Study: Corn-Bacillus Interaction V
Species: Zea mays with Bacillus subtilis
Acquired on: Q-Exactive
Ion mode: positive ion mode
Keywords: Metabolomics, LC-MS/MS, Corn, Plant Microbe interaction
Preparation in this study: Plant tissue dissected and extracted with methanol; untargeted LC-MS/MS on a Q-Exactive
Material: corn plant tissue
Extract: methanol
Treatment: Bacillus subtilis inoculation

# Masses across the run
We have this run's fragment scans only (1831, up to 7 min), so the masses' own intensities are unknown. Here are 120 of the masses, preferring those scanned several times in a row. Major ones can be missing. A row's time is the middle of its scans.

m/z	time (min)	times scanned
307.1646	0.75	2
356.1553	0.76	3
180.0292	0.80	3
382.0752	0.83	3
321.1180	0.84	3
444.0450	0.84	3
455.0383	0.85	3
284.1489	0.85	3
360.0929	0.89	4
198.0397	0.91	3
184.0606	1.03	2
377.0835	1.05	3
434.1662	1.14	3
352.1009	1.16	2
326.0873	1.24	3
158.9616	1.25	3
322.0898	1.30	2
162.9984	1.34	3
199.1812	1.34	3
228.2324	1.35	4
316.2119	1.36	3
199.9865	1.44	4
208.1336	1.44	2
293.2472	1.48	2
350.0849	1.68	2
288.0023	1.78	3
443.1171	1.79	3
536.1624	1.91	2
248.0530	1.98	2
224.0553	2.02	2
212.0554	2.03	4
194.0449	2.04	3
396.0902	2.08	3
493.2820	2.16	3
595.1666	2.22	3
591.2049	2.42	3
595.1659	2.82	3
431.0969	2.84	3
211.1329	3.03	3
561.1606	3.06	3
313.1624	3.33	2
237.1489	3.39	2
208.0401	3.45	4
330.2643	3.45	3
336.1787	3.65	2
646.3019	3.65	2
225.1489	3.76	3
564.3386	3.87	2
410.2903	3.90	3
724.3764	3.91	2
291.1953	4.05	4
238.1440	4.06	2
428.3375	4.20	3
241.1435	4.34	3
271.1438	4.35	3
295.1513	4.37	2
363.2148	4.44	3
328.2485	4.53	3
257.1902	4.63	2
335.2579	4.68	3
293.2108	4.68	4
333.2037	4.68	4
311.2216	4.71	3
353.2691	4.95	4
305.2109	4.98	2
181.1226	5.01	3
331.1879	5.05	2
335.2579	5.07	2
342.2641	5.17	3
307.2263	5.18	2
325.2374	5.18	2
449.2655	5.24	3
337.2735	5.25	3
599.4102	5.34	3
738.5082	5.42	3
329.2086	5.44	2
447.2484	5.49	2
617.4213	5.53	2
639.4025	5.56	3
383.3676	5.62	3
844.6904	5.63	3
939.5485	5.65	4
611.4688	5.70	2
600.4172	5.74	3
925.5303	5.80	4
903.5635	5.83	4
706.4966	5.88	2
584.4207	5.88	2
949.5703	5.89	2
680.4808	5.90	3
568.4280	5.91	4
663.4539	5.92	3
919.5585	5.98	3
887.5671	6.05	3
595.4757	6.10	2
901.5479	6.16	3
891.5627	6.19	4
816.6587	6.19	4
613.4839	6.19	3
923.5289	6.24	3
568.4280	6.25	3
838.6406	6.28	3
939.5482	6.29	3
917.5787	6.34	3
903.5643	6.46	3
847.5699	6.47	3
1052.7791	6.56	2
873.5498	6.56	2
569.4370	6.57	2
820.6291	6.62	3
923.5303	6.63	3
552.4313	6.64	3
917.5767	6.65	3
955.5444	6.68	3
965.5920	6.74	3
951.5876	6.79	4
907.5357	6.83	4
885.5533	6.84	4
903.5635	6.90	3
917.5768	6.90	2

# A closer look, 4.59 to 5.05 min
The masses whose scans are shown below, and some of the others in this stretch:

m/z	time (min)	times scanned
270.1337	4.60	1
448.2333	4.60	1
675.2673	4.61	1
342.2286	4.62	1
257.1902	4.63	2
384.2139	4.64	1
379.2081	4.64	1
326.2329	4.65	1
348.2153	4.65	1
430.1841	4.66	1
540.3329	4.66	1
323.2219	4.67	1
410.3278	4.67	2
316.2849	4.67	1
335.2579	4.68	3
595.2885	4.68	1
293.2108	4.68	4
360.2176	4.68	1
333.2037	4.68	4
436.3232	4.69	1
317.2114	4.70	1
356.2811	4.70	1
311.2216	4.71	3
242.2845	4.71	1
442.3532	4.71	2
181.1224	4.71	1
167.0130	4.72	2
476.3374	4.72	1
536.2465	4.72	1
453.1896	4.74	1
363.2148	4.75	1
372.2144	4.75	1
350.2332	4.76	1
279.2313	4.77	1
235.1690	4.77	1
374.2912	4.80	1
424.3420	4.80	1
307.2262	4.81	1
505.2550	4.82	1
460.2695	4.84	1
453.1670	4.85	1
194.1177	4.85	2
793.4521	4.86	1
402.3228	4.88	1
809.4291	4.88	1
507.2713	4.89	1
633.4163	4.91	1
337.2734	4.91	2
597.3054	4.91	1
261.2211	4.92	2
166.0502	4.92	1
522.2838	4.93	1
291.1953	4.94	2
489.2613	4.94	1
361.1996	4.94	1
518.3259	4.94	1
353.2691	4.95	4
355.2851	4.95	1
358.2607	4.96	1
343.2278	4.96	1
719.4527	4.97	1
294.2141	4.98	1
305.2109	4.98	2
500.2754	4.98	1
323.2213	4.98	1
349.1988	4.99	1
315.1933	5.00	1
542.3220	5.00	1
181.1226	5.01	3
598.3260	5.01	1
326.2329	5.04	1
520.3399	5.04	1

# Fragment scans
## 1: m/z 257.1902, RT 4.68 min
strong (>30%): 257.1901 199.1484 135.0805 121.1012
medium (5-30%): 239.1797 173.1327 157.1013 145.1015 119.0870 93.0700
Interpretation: The ion is C18H25O+. Class: Prenol lipids.
Peak assignments: 93.0700 = C7H9+; 121.1012 = C9H13+; 135.0805 = C9H11O+; 145.1015 = C11H13+; 157.1013 = C12H13+; 173.1327 = C13H17+; 199.1484 = C15H19+; 239.1797 = C18H23+; 257.1901 = precursor

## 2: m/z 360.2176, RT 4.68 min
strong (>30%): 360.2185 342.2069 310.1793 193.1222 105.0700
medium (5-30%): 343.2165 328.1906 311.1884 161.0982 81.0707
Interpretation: The ion is C21H30NO4+.
Peak assignments: 81.0707 = C6H9+; 105.0700 = C8H9+; 193.1222 = C12H17O2+; 310.1793 = C20H24NO2+; 311.1884 = C20H25NO2+•; 328.1906 = C20H26NO3+; 342.2069 = C21H28NO3+; 360.2185 = precursor

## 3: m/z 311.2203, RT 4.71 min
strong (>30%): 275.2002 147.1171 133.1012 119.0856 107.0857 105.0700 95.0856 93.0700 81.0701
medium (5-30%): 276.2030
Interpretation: The ion is C18H31O4+. Class: Fatty Acyls.
Peak assignments: 81.0701 = C6H9+; 93.0700 = C7H9+; 95.0856 = C7H11+; 105.0700 = C8H9+; 107.0857 = C8H11+; 119.0856 = C9H11+; 133.1012 = C10H13+; 147.1171 = C11H15+; 275.2002 = C18H27O2+

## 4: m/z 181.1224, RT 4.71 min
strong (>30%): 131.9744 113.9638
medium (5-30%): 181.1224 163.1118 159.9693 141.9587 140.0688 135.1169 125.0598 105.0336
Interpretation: The ion is C11H17O2+. This scan alone may not settle the call. Much of the strong signal is not assigned to this ion.

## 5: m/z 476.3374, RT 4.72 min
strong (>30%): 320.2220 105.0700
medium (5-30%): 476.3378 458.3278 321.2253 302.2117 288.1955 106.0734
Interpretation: Best ion formula, uncertain: C28H46NO5+. This scan alone may not settle the call.
Peak assignments: 105.0700 = C8H9+; 288.1955 = C18H26NO2+; 302.2117 = C19H28NO2+; 320.2220 = C19H30NO3+; 458.3278 = C28H44NO4+; 476.3378 = precursor

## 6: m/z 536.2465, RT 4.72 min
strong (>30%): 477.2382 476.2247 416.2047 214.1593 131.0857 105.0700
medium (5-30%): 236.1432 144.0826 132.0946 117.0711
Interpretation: Neutral losses: C2H4O2 to 476.2247. Fragments with one fitting formula: 131.0857 C10H11+, 105.0700 C8H9+. No formula scored well. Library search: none.

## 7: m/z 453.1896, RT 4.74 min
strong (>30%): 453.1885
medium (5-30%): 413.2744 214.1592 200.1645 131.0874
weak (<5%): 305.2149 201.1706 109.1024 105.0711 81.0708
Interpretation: Best ion formula, uncertain: C24H30NaO7+. Another ion of the same compound would help confirm this.

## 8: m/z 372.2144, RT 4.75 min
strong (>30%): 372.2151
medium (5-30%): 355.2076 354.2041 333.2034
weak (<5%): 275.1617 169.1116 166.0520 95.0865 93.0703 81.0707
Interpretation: C20H31NNaO4+; most likely C20H31NO4 as [M+Na]+. No structure assigned. Another ion of the same compound would help confirm this.
Peak assignments: 81.0707 = C6H9+; 93.0703 = C7H9+; 95.0865 = C7H11+; 275.1617 = C15H24NaO3+; 333.2034 = C18H30NaO4+; 354.2041 = C20H29NNaO3+; 372.2151 = precursor

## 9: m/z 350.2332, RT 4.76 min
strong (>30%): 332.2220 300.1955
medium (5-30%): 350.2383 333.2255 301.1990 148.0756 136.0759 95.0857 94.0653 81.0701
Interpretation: Comes out with scan 8, and together they fit one molecule, C20H31NO4, as [M+Na]+ there and [M+H]+ here. That would make the ion C20H32NO4+.
Peak assignments: 81.0701 = C6H9+; 94.0653 = C6H8N+; 95.0857 = C7H11+; 136.0759 = C8H10NO+; 148.0756 = C9H10NO+; 300.1955 = C19H26NO2+; 332.2220 = C20H30NO3+

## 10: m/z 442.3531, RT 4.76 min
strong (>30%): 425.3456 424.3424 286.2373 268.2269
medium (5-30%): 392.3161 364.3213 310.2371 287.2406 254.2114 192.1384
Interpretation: C25H48NO5+; most likely C25H47NO5 as [M+H]+. No structure assigned.
Peak assignments: 192.1384 = C12H18NO+; 254.2114 = C15H28NO2+; 268.2269 = C16H30NO2+; 286.2373 = C16H32NO3+; 310.2371 = C18H32NO3+; 364.3213 = C23H42NO2+; 392.3161 = C24H42NO3+; 424.3424 = C25H46NO4+

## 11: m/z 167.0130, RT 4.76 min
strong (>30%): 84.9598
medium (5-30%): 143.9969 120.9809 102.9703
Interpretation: Reads as inorganic or metal-containing ion.

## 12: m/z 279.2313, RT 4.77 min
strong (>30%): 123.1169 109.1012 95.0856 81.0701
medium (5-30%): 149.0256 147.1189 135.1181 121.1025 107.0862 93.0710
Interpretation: The ion is C18H31O2+. Class: Fatty Acyls. This scan alone may not settle the call.
Peak assignments: 81.0701 = C6H9+; 95.0856 = C7H11+; 107.0862 = C8H11+; 109.1012 = C8H13+; 123.1169 = C9H15+

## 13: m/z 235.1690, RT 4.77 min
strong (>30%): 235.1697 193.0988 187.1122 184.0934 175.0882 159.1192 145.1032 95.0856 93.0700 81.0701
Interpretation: The ion is C15H23O2+.

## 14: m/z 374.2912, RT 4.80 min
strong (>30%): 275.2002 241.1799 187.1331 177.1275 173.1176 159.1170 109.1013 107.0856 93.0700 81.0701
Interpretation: C20H40NO5+; most likely C20H36O5 as [M+NH4]+. No structure assigned.
Peak assignments: 81.0701 = C6H9+; 93.0700 = C7H9+; 107.0856 = C8H11+; 109.1013 = C8H13+; 159.1170 = C12H15+; 173.1176 = C9H17O3+; 177.1275 = C12H17O+; 187.1331 = C10H19O3+; 241.1799 = C14H25O3+; 275.2002 = C18H27O2+

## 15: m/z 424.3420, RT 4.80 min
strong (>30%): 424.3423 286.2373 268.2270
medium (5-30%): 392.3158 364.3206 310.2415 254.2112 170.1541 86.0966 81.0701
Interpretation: The ion is C25H46NO4+.
Peak assignments: 81.0701 = C6H9+; 86.0966 = C5H12N+; 170.1541 = C10H20NO+; 254.2112 = C15H28NO2+; 268.2270 = C16H30NO2+; 286.2373 = C16H32NO3+; 364.3206 = C23H42NO2+; 392.3158 = C24H42NO3+; 424.3423 = precursor

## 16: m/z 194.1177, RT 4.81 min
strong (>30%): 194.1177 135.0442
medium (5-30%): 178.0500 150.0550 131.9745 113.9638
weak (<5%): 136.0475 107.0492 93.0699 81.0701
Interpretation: C11H16NO2+; most likely C11H15NO2 as [M+H]+. No structure assigned.
Peak assignments: 81.0701 = C6H9+; 93.0699 = C7H9+; 107.0492 = C7H7O+; 135.0442 = C8H7O2+; 150.0550 = C8H8NO2+; 194.1177 = precursor

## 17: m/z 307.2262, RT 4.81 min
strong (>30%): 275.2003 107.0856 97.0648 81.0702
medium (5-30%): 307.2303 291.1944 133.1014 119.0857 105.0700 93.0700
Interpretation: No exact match. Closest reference: FA 18:2;O3 ([M+H-2H2O]+ 293.2111), shifted by +14.0157 (+CH2). Ion formula C19H31O3+. Likely change: one more CH2 (methylated form or homolog). The formula is firmer than the structure.
Peak assignments: 81.0702 = C6H9+; 93.0700 = C7H9+; 97.0648 = C6H9O+; 105.0700 = C8H9+; 107.0856 = C8H11+; 119.0857 = C9H11+; 133.1014 = C10H13+; 275.2003 = C18H27O2+; 307.2303 = precursor

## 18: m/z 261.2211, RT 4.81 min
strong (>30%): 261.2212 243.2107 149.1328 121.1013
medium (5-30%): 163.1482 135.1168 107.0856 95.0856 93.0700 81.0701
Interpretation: The ion is C18H29O+. Class: Fatty Acyls.
Peak assignments: 81.0701 = C6H9+; 93.0700 = C7H9+; 95.0856 = C7H11+; 107.0856 = C8H11+; 121.1013 = C9H13+; 135.1168 = C10H15+; 149.1328 = C11H17+; 163.1482 = C12H19+; 243.2107 = C18H27+; 261.2212 = precursor

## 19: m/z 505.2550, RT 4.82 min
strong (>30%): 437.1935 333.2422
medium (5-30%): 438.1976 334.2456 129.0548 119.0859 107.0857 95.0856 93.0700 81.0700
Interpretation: Probably LPG 18:4, C24H41O9P, as [M+H]+.
Peak assignments: 81.0700 = C6H9+; 93.0700 = C7H9+; 95.0856 = C7H11+; 107.0857 = C8H11+; 119.0859 = C9H11+; 129.0548 = C6H9O3+; 333.2422 = C21H33O3+; 437.1935 = C19H34O9P+

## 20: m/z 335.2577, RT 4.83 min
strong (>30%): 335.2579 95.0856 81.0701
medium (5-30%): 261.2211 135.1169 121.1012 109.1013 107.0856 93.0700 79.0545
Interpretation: Tentatively the lipid MG 18:3 (C21H36O4, [M+H-H2O]+).
Peak assignments: 79.0545 = C6H7+; 81.0701 = C6H9+; 93.0700 = C7H9+; 95.0856 = C7H11+; 107.0856 = C8H11+; 109.1013 = C8H13+; 121.1012 = C9H13+; 135.1169 = C10H15+; 261.2211 = C18H29O+; 335.2579 = precursor

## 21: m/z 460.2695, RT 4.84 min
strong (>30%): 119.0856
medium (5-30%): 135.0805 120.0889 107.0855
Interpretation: C26H38NO6+; most likely C26H34O6 as [M+NH4]+. No structure assigned. This scan alone may not settle the call.
Peak assignments: 107.0855 = C8H11+; 119.0856 = C9H11+; 135.0805 = C9H11O+

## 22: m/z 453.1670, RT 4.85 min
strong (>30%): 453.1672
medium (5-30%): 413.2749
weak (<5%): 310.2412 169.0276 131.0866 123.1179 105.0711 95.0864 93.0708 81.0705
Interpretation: Best ion formula, uncertain: C24H30KO6+. This scan alone may not settle the call.
Peak assignments: 81.0705 = C6H9+; 93.0708 = C7H9+; 95.0864 = C7H11+; 123.1179 = C9H15+; 131.0866 = C10H11+; 453.1672 = precursor

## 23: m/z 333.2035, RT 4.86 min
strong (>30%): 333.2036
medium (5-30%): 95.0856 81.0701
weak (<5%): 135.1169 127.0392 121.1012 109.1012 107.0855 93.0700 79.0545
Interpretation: Best ion formula, uncertain: C18H30NaO4+.
Peak assignments: 79.0545 = C6H7+; 81.0701 = C6H9+; 93.0700 = C7H9+; 95.0856 = C7H11+; 107.0855 = C8H11+; 109.1012 = C8H13+; 121.1012 = C9H13+; 127.0392 = C6H7O3+; 135.1169 = C10H15+; 333.2036 = precursor

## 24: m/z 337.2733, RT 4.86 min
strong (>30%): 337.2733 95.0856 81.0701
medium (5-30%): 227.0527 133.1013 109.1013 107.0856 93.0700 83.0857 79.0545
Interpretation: Tentatively the lipid MG 18:2 (C21H38O4, [M+H-H2O]+).
Peak assignments: 79.0545 = C6H7+; 81.0701 = C6H9+; 83.0857 = C6H11+; 93.0700 = C7H9+; 95.0856 = C7H11+; 107.0856 = C8H11+; 109.1013 = C8H13+; 133.1013 = C10H13+; 337.2733 = precursor

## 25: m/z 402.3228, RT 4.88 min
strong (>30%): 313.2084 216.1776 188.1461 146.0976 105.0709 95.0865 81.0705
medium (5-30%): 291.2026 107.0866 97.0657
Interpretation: Best ion formula, uncertain: C22H44NO5+. This scan alone may not settle the call.

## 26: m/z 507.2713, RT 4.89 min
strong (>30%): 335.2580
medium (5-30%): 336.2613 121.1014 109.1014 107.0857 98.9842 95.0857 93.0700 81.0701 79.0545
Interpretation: Probably LPG 18:3, C24H43O9P, as [M+H]+.
Peak assignments: 79.0545 = C6H7+; 81.0701 = C6H9+; 93.0700 = C7H9+; 95.0857 = C7H11+; 98.9842 = H4O4P+; 107.0857 = C8H11+; 109.1014 = C8H13+; 121.1014 = C9H13+; 335.2580 = C21H35O3+

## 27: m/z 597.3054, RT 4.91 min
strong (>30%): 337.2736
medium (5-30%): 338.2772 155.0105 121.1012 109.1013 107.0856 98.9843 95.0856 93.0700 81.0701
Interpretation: Tentatively the lipid LPI 18:2 (C27H49O12P, [M+H]+).
Peak assignments: 81.0701 = C6H9+; 93.0700 = C7H9+; 95.0856 = C7H11+; 98.9843 = H4O4P+; 107.0856 = C8H11+; 109.1013 = C8H13+; 121.1012 = C9H13+; 155.0105 = C3H8O5P+; 337.2736 = C21H37O3+

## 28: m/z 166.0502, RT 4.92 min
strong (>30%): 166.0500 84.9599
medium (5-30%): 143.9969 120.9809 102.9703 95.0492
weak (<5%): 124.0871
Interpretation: Likely calcium adduct ion: CaC2H12N3O3+.

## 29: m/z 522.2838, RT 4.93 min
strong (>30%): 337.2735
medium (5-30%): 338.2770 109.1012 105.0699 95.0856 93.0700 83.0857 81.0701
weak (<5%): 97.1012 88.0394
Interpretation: The ion is C24H45NO9P+. Class: Glycerophospholipids.
Peak assignments: 81.0701 = C6H9+; 83.0857 = C6H11+; 88.0394 = C3H6NO2+; 93.0700 = C7H9+; 95.0856 = C7H11+; 97.1012 = C7H13+; 105.0699 = C8H9+; 109.1012 = C8H13+; 337.2735 = C21H37O3+

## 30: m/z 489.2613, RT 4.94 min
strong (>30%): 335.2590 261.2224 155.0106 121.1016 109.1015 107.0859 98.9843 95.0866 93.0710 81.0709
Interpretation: Elutes with scan 26, and together they fit one molecule, C24H43O9P, as [M+H]+ there and [M+H-H2O]+ here. That would make the ion C24H42O8P+.
Peak assignments: 81.0709 = C6H9+; 98.9843 = H4O4P+; 107.0859 = C8H11+; 109.1015 = C8H13+; 121.1016 = C9H13+; 155.0106 = C3H8O5P+; 261.2224 = C18H29O+; 335.2590 = C21H35O3+

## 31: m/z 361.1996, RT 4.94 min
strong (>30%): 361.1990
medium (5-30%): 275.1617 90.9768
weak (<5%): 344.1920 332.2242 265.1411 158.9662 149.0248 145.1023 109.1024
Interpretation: Best ion formula, uncertain: C19H30NaO5+. This scan alone may not settle the call.

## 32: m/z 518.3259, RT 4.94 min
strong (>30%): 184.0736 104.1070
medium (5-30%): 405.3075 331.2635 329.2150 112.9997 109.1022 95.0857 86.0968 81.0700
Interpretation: Level 3: LPC 18:3 | C26H48NO7P | [M+H]+.
Peak assignments: 81.0700 = C6H9+; 86.0968 = C5H12N+; 95.0857 = C7H11+; 104.1070 = C5H14NO+; 109.1022 = C8H13+; 112.9997 = CH6O4P+; 184.0736 = C5H15NO4P+; 331.2635 = C22H35O2+

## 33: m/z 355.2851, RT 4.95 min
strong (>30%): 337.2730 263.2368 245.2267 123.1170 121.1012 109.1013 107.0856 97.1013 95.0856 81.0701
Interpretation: Appears at about the same time as scan 24, and together they fit one molecule, C21H38O4, as [M+H-H2O]+ there and [M+H]+ here. That would make the ion C21H39O4+.
Peak assignments: 81.0701 = C6H9+; 95.0856 = C7H11+; 97.1013 = C7H13+; 107.0856 = C8H11+; 109.1013 = C8H13+; 121.1012 = C9H13+; 123.1170 = C9H15+; 245.2267 = C18H29+; 263.2368 = C18H31O+; 337.2730 = C21H37O3+

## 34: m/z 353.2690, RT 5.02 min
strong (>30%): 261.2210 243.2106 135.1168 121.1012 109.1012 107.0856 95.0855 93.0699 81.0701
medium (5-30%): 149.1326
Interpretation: The ion is C21H37O4+. Class: Fatty Acyls.
Peak assignments: 81.0701 = C6H9+; 93.0699 = C7H9+; 95.0855 = C7H11+; 107.0856 = C8H11+; 109.1012 = C8H13+; 121.1012 = C9H13+; 135.1168 = C10H15+; 149.1326 = C11H17+; 243.2106 = C18H27+; 261.2210 = C18H29O+

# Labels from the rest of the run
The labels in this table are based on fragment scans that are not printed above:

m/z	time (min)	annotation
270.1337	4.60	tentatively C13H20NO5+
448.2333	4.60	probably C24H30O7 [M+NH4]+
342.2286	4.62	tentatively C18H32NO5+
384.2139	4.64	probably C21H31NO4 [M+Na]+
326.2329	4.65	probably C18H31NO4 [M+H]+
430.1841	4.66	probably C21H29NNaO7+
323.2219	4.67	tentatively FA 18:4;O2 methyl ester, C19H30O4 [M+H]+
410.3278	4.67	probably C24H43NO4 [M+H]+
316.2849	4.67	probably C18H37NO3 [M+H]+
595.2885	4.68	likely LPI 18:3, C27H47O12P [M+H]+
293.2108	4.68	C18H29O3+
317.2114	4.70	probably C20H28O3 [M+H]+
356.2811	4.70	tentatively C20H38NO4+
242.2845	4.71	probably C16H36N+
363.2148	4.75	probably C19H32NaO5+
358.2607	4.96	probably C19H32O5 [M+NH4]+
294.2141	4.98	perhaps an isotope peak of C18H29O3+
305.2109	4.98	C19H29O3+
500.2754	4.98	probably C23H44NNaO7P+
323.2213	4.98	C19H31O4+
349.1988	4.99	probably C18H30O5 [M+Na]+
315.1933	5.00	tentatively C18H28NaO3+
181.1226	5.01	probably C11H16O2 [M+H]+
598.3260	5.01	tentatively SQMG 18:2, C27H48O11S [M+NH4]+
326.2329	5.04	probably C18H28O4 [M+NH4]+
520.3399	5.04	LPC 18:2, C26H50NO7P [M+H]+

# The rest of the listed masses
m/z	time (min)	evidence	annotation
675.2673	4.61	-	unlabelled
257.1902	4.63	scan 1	C18H25O+
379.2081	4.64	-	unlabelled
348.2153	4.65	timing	probably [M+Na]+ of the molecule that gives 326.2329 (C18H31NO4)
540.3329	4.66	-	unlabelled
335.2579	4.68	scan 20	tentatively MG 18:3, C21H36O4 [M+H-H2O]+
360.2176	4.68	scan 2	C21H30NO4+
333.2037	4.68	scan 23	tentatively C18H30NaO4+
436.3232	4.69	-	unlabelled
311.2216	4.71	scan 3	C18H31O4+
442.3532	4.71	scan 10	probably C25H47NO5 [M+H]+
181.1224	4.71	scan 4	probably C11H17O2+ (the spectrum may be mixed)
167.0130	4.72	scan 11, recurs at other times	probably an inorganic or metal-containing ion (perhaps background, or a peak's tail)
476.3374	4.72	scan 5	tentatively C28H46NO5+
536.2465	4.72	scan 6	unlabelled
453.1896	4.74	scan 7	tentatively C24H30NaO7+
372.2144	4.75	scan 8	probably C20H31NO4 [M+Na]+
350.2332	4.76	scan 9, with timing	probably [M+H]+ of the molecule that gives 372.2144 (C20H31NO4)
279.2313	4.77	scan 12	probably C18H31O2+
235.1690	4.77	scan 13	probably C15H23O2+
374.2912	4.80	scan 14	probably C20H36O5 [M+NH4]+
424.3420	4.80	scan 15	C25H46NO4+
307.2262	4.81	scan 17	C19H31O3+
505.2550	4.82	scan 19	likely LPG 18:4, C24H41O9P [M+H]+
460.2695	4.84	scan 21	probably C26H34O6 [M+NH4]+
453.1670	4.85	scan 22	tentatively C24H30KO6+
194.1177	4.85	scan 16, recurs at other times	probably C11H15NO2 [M+H]+ (perhaps background, or a peak's tail)
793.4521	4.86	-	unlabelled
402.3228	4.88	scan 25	tentatively C22H44NO5+
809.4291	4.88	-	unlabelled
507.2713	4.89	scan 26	likely LPG 18:3, C24H43O9P [M+H]+
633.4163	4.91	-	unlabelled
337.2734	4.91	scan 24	tentatively MG 18:2, C21H38O4 [M+H-H2O]+
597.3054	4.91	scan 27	tentatively LPI 18:2, C27H49O12P [M+H]+
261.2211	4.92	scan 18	C18H29O+
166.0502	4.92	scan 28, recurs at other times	probably a calcium adduct ion (perhaps background, or a peak's tail)
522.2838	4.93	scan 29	C24H45NO9P+
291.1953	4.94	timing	probably [M+H-2H2O]+ of the molecule that gives 349.1988 (C18H30O5)
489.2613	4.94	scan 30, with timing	probably [M+H-H2O]+ of the molecule that gives 507.2713 (likely LPG 18:3)
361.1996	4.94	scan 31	tentatively C19H30NaO5+
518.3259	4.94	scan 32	LPC 18:3, C26H48NO7P [M+H]+
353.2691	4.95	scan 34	C21H37O4+
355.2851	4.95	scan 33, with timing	probably [M+H]+ of the molecule that gives 337.2734 (tentatively MG 18:2)
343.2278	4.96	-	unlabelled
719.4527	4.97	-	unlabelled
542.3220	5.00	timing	probably [M+Na]+ of the molecule that gives 520.3399 (LPC 18:2)

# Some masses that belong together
- At 4.65 min, 2 masses probably come from one molecule, C18H31NO4: 326.2329 [M+H]+ and 348.2153 [M+Na]+.
- At 4.75 min, 2 masses probably come from one molecule, C20H31NO4: 372.2144 [M+Na]+ and 350.2332 [M+H]+.
- At 4.89 min, 2 masses probably come from one molecule, likely LPG 18:3 (C24H43O9P): 507.2713 [M+H]+ and 489.2613 [M+H-H2O]+.
- At 4.91 min, 2 masses probably come from one molecule, tentatively MG 18:2 (C21H38O4): 337.2734 [M+H-H2O]+ and 355.2851 [M+H]+.
- At 4.99 min, 2 masses probably come from one molecule, C18H30O5: 349.1988 [M+Na]+ and 291.1953 [M+H-2H2O]+.
- At 5.04 min, 2 masses probably come from one molecule, LPC 18:2 (C26H50NO7P): 520.3399 [M+H]+ and 542.3220 [M+Na]+.